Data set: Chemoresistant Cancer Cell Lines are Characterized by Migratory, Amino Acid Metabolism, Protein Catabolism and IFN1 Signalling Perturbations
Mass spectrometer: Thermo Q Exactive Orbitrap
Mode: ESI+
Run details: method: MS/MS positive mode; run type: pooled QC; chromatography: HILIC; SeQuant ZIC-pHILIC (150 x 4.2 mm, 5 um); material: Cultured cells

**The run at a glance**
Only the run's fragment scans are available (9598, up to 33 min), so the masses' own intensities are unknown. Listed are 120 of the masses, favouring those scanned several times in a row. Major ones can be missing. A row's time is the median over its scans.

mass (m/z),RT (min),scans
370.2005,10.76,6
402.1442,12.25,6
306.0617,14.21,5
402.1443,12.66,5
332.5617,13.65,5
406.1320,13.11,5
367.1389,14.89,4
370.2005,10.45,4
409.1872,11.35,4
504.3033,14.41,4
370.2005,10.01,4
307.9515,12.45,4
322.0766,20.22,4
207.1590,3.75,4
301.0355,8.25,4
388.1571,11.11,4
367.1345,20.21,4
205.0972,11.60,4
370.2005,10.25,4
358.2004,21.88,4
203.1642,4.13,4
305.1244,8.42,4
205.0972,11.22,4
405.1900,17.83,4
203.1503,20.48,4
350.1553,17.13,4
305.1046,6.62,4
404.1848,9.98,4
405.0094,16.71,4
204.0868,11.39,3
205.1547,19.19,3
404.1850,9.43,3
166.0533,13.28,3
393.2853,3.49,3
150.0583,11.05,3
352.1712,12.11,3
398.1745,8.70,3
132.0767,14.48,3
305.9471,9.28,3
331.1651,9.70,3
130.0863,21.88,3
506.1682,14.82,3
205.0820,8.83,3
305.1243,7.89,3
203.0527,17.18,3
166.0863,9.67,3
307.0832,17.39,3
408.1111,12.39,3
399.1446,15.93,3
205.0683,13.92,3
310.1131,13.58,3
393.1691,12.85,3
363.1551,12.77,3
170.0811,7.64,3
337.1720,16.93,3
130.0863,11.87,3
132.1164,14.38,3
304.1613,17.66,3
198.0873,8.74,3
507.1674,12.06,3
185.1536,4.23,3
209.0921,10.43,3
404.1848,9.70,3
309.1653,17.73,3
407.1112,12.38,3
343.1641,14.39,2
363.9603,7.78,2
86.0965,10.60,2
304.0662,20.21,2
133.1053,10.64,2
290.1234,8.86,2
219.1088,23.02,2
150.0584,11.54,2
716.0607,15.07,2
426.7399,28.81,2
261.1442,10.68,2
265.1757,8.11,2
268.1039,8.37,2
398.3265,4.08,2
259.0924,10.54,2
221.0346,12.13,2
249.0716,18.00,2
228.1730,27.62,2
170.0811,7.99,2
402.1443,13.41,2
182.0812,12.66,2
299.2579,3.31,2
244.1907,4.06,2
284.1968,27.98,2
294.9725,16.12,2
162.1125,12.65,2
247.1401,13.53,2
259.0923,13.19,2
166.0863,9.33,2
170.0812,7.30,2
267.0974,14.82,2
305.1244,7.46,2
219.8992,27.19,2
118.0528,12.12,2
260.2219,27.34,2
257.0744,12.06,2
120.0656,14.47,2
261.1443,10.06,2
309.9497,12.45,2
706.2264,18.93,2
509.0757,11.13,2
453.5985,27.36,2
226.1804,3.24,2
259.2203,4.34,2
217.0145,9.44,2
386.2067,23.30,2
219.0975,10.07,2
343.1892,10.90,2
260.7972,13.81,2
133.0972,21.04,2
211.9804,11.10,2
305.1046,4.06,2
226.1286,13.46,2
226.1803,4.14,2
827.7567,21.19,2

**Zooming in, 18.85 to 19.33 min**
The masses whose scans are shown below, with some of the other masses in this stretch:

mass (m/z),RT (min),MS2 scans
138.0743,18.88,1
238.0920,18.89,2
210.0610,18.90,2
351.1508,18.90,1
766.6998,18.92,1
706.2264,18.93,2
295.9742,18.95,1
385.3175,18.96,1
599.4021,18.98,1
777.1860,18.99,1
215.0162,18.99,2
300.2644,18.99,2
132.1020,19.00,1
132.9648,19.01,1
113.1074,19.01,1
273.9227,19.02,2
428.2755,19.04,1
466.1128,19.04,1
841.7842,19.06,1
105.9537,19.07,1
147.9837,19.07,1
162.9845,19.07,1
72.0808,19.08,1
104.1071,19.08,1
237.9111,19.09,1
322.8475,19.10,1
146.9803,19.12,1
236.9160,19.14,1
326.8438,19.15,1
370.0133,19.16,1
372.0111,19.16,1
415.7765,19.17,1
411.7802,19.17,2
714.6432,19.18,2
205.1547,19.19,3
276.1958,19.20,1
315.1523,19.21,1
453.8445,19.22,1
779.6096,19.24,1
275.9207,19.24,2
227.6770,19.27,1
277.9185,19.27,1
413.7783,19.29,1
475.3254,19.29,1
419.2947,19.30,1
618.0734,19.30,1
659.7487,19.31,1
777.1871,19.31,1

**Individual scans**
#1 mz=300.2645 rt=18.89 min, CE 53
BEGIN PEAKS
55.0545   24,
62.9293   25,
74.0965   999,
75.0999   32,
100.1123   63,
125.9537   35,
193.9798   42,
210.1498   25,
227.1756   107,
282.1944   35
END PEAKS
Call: Tentative formulas, best first: C16H34N3O2+, score 0.67. If right, neutral C16H33N3O2, [M+H]+. If C16H34N3O2+: assigned product ions: 227.1756 C12H23N2O2+, 100.1123 C6H14N+, 74.0965 C4H12N+.

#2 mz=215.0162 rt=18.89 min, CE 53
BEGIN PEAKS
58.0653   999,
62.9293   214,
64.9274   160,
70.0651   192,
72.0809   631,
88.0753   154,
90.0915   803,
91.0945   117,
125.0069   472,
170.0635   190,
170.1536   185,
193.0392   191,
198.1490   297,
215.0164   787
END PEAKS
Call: No annotation.

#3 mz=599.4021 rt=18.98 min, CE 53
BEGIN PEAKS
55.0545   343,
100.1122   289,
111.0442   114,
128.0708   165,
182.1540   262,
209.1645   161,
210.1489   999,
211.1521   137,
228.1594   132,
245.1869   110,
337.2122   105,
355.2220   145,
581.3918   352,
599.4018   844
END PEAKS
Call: Neutral losses: H2O to 581.3918. Tentative formulas, best first: C30H55N4O8+, score 0.60. If right, neutral C30H54N4O8, [M+H]+. If C30H55N4O8+: peaks explained: 581.3918 C30H53N4O7+, 355.2220 C18H31N2O5+, 337.2122 C18H29N2O4+, 245.1869 C12H25N2O3+, 228.1594 C12H22NO3+, 210.1489 C12H20NO2+, 209.1645 C12H21N2O+, 182.1540 C11H20NO+, 128.0708 C6H10NO2+, 111.0442 C6H7O2+, 100.1122 C6H14N+, 55.0545 C4H7+.

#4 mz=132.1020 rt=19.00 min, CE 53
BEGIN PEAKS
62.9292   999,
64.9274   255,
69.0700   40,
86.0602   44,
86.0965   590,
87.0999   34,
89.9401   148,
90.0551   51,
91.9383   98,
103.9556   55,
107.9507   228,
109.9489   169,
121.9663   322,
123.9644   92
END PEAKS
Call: C6H14NO2+; most likely C6H13NO2 as [M+H]+. No structure assigned. Some main peaks are unassigned, so the spectrum may be mixed.

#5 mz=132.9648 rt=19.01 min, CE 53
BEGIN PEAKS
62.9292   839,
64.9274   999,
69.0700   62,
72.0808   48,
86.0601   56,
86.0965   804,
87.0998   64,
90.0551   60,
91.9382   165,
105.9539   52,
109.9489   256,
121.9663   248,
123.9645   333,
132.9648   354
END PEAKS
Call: Unassigned.

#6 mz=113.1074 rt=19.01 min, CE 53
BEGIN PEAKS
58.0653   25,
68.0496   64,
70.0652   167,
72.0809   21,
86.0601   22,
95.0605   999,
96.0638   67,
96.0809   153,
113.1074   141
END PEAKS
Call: Tentative composition C6H13N2+. Another ion of the same compound would help confirm this. Some main peaks are unassigned, so the spectrum may be mixed.

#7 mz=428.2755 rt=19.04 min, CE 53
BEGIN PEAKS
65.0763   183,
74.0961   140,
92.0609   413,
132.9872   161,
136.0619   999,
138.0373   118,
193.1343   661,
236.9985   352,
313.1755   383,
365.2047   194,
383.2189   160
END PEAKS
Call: The ion is C21H38N3O6+. Another ion of the same compound would help confirm this.

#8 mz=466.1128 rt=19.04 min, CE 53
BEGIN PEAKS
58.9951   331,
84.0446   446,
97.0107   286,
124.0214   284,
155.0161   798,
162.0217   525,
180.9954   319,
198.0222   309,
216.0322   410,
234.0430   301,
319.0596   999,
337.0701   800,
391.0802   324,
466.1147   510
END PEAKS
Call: C16H24N3O11S+; most likely C16H23N3O11S as [M+H]+. No structure assigned. (p = 0.82). Class: Carboxylic acids and derivatives.
Peaks:
58.9951 C2H3S+
84.0446 C4H6NO+
97.0107 C5H5S+
124.0214 C6H6NS+
155.0161 C7H7O2S+
162.0217 C5H8NO3S+
180.9954 C8H5O3S+
198.0222 C8H8NO3S+
216.0322 C8H10NO4S+
234.0430 C8H12NO5S+
319.0596 C11H15N2O7S+
337.0701 C11H17N2O8S+
391.0802 C14H19N2O9S+ (C2H5NO2 lost)
466.1147 precursor

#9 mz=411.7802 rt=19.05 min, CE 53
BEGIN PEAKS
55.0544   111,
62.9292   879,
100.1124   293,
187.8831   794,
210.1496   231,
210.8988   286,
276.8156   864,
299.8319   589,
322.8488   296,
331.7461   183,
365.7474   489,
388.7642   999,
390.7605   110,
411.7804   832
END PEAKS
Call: Likely inorganic or metal-containing ion. (p = 0.80)

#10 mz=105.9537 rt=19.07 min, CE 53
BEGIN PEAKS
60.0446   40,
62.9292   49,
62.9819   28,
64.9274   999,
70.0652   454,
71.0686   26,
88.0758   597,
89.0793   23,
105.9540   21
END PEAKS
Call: Unassigned.

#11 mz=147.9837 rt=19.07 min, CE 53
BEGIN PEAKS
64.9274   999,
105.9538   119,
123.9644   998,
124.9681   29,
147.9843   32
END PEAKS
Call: Likely inorganic or metal-containing ion. (p = 0.80)

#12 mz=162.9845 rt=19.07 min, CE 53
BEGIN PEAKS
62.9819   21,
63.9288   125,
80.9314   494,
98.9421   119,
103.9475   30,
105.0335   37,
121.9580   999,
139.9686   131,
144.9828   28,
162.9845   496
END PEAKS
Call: Likely inorganic or metal-containing ion. (p = 0.80)

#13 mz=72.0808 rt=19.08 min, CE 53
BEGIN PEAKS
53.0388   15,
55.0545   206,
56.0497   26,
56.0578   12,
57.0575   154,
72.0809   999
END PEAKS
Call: C4H10N+; most likely C4H9N as [M+H]+. No structure assigned. (p = 0.85).
Peaks:
55.0545 C4H7+ (NH3 lost)
56.0497 C3H6N+ (CH4 lost)
72.0809 precursor

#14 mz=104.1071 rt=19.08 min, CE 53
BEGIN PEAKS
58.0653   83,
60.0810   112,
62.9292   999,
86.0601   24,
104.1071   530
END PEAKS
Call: The ion is C5H14NO+. Some main peaks are unassigned, so the spectrum may be mixed. The spectrum may be mixed.

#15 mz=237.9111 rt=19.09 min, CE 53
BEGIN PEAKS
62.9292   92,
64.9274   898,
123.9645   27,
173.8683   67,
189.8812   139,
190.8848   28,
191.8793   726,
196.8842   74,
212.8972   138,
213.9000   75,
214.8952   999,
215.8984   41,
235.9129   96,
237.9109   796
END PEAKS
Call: Likely inorganic or metal-containing ion. (p = 0.80)

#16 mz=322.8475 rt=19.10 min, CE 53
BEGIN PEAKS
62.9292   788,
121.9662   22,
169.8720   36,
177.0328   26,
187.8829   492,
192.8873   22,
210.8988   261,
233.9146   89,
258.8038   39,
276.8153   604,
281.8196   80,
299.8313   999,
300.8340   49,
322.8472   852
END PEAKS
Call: Likely inorganic or metal-containing ion. (p = 0.80)

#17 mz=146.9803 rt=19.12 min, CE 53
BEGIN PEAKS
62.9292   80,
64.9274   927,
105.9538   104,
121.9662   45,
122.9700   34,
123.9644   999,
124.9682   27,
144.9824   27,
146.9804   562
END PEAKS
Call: Likely inorganic or metal-containing ion. (p = 0.80)

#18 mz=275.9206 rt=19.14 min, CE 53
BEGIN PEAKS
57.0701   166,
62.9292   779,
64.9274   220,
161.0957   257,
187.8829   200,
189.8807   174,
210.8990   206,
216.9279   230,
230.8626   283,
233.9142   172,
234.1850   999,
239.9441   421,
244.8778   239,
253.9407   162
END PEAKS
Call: Likely inorganic or metal-containing ion. (p = 0.80)

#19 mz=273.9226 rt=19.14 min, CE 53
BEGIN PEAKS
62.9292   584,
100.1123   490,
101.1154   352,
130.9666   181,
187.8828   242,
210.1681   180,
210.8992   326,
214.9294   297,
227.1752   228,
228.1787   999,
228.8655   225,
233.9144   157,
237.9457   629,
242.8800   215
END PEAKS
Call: Likely inorganic or metal-containing ion. (p = 0.80)

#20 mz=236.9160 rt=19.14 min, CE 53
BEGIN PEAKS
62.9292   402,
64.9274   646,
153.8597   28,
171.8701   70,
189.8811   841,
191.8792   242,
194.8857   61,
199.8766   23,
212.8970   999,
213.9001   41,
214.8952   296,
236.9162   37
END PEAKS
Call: Likely inorganic or metal-containing ion. (p = 0.80)

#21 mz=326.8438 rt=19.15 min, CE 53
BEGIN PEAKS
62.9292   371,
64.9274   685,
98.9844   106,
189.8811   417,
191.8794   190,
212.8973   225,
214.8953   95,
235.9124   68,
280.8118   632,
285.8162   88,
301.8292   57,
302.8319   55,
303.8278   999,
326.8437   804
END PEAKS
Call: Likely inorganic or metal-containing ion. (p = 0.80)

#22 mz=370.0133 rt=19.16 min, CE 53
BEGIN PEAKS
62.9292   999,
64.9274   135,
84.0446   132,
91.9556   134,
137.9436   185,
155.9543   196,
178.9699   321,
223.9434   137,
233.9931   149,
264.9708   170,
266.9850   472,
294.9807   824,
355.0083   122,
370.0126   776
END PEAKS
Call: Likely inorganic or metal-containing ion. (p = 0.80)

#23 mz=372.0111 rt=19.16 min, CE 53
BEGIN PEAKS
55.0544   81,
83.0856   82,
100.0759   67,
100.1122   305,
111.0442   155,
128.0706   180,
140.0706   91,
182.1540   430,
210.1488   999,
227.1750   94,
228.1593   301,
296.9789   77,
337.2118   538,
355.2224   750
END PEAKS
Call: Fragments with one fitting formula: 140.0706 C7H10NO2+, 128.0706 C6H10NO2+, 111.0442 C6H7O2+, 100.1122 C6H14N+, 100.0759 C5H10NO+, 83.0856 C6H11+, 55.0544 C4H7+.

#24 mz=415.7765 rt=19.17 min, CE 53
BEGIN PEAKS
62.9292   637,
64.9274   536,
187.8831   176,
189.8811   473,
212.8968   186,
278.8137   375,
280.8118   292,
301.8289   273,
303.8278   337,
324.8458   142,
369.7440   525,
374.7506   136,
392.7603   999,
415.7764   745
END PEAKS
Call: Likely inorganic or metal-containing ion. (p = 0.80)

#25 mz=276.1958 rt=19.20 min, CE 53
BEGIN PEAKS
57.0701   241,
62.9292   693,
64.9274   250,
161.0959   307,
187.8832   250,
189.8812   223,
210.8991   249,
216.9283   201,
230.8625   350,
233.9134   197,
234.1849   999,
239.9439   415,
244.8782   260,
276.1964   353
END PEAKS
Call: C17H26NO2+; most likely C17H25NO2 as [M+H]+. No structure assigned. Some main peaks are unassigned, so the spectrum may be mixed. The spectrum may be mixed.

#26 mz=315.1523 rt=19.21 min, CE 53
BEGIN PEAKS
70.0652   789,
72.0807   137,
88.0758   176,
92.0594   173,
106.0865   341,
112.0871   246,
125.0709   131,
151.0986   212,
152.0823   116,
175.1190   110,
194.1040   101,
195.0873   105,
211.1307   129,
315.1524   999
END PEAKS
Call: Fragments with one fitting formula: 125.0709 C6H9N2O+, 112.0871 C5H10N3+, 106.0865 C4H12NO2+, 88.0758 C4H10NO+, 72.0807 C4H10N+, 70.0652 C4H8N+. Possible markers: 70.0652 (proline immonium).

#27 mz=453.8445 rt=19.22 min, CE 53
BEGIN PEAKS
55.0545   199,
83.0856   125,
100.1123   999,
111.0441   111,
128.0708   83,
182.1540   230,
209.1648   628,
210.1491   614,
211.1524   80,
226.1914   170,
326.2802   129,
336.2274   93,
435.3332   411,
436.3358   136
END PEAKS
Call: Fragments with one fitting formula: 128.0708 C6H10NO2+, 111.0441 C6H7O2+, 100.1123 C6H14N+, 83.0856 C6H11+, 55.0545 C4H7+. The spectrum may be mixed.

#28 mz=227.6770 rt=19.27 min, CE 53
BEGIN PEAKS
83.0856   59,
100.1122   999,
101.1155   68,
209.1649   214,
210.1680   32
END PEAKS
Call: No annotation. The spectrum may be mixed.

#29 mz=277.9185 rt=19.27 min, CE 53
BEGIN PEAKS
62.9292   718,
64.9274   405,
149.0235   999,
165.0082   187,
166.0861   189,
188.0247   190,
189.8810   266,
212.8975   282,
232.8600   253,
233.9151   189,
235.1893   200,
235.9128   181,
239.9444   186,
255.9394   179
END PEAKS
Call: Likely inorganic or metal-containing ion. (p = 0.80)

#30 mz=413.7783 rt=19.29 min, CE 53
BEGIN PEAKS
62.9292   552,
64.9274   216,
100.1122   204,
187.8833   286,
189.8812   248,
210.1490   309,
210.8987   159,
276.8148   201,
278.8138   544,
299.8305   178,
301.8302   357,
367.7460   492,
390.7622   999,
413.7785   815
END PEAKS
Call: Likely inorganic or metal-containing ion. (p = 0.80)

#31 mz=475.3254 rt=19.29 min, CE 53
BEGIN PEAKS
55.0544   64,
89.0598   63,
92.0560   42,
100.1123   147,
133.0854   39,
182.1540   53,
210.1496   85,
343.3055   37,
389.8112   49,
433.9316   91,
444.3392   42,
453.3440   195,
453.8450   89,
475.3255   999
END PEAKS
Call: Fragments with one fitting formula: 100.1123 C6H14N+, 89.0598 C4H9O2+, 55.0544 C4H7+. Possible markers: 89.0598 (polyethylene glycol unit).

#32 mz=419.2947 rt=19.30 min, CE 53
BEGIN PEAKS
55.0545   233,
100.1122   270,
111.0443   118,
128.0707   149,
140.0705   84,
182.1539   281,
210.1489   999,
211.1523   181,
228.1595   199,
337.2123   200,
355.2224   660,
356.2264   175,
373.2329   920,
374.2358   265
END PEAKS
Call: Possibly a dimer of the ion at 210.1489. Fragments with one fitting formula: 140.0705 C7H10NO2+, 128.0707 C6H10NO2+, 111.0443 C6H7O2+, 100.1122 C6H14N+, 55.0545 C4H7+.

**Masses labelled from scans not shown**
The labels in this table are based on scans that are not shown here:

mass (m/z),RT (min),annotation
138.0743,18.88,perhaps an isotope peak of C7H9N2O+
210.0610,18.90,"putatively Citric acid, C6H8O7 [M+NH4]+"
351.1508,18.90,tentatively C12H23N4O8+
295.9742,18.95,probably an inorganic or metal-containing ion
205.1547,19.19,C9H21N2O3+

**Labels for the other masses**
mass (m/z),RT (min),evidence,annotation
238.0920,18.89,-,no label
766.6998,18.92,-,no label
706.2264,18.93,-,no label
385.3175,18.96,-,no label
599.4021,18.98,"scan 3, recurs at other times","no label (perhaps background, or a peak's tail)"
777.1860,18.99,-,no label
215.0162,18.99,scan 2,no label
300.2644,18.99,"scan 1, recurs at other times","no label (perhaps background, or a peak's tail)"
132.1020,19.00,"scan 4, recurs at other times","probably C6H13NO2 [M+H]+ (the spectrum may be mixed) (perhaps background, or a peak's tail)"
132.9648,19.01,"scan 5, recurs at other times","no label (perhaps background, or a peak's tail)"
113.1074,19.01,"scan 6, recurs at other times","tentatively C6H13N2+ (the spectrum may be mixed) (perhaps background, or a peak's tail)"
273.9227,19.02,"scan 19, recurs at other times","probably an inorganic or metal-containing ion (perhaps background, or a peak's tail)"
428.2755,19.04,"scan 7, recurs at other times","probably C21H38N3O6+ (perhaps background, or a peak's tail)"
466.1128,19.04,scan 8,probably C16H23N3O11S [M+H]+
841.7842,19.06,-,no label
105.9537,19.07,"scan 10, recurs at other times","no label (perhaps background, or a peak's tail)"
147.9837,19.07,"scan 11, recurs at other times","probably an inorganic or metal-containing ion (perhaps background, or a peak's tail)"
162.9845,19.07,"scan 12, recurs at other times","probably an inorganic or metal-containing ion (perhaps background, or a peak's tail)"
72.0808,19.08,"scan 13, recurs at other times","probably C4H9N [M+H]+ (perhaps background, or a peak's tail)"
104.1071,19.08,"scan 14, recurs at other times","probably C5H14NO+ (the spectrum may be mixed) (perhaps background, or a peak's tail)"
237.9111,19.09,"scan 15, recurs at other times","probably an inorganic or metal-containing ion (perhaps background, or a peak's tail)"
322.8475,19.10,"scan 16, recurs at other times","probably an inorganic or metal-containing ion (perhaps background, or a peak's tail)"
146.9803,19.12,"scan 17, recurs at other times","probably an inorganic or metal-containing ion (perhaps background, or a peak's tail)"
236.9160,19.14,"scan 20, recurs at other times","probably an inorganic or metal-containing ion (perhaps background, or a peak's tail)"
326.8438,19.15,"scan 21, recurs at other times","probably an inorganic or metal-containing ion (perhaps background, or a peak's tail)"
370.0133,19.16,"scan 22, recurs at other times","probably an inorganic or metal-containing ion (perhaps background, or a peak's tail)"
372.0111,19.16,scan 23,no label
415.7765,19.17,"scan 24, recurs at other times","probably an inorganic or metal-containing ion (perhaps background, or a peak's tail)"
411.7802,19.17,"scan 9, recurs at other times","probably an inorganic or metal-containing ion (perhaps background, or a peak's tail)"
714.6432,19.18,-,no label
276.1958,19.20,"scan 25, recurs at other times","probably C17H25NO2 [M+H]+ (the spectrum may be mixed) (perhaps background, or a peak's tail)"
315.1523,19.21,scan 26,no label
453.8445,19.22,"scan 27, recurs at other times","no label (perhaps background, or a peak's tail)"
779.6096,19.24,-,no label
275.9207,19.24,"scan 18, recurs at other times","probably an inorganic or metal-containing ion (perhaps background, or a peak's tail)"
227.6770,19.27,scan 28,no label
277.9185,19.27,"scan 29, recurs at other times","probably an inorganic or metal-containing ion (perhaps background, or a peak's tail)"
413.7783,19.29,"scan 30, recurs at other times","probably an inorganic or metal-containing ion (perhaps background, or a peak's tail)"
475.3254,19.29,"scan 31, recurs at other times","no label (perhaps background, or a peak's tail)"
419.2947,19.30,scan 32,no label
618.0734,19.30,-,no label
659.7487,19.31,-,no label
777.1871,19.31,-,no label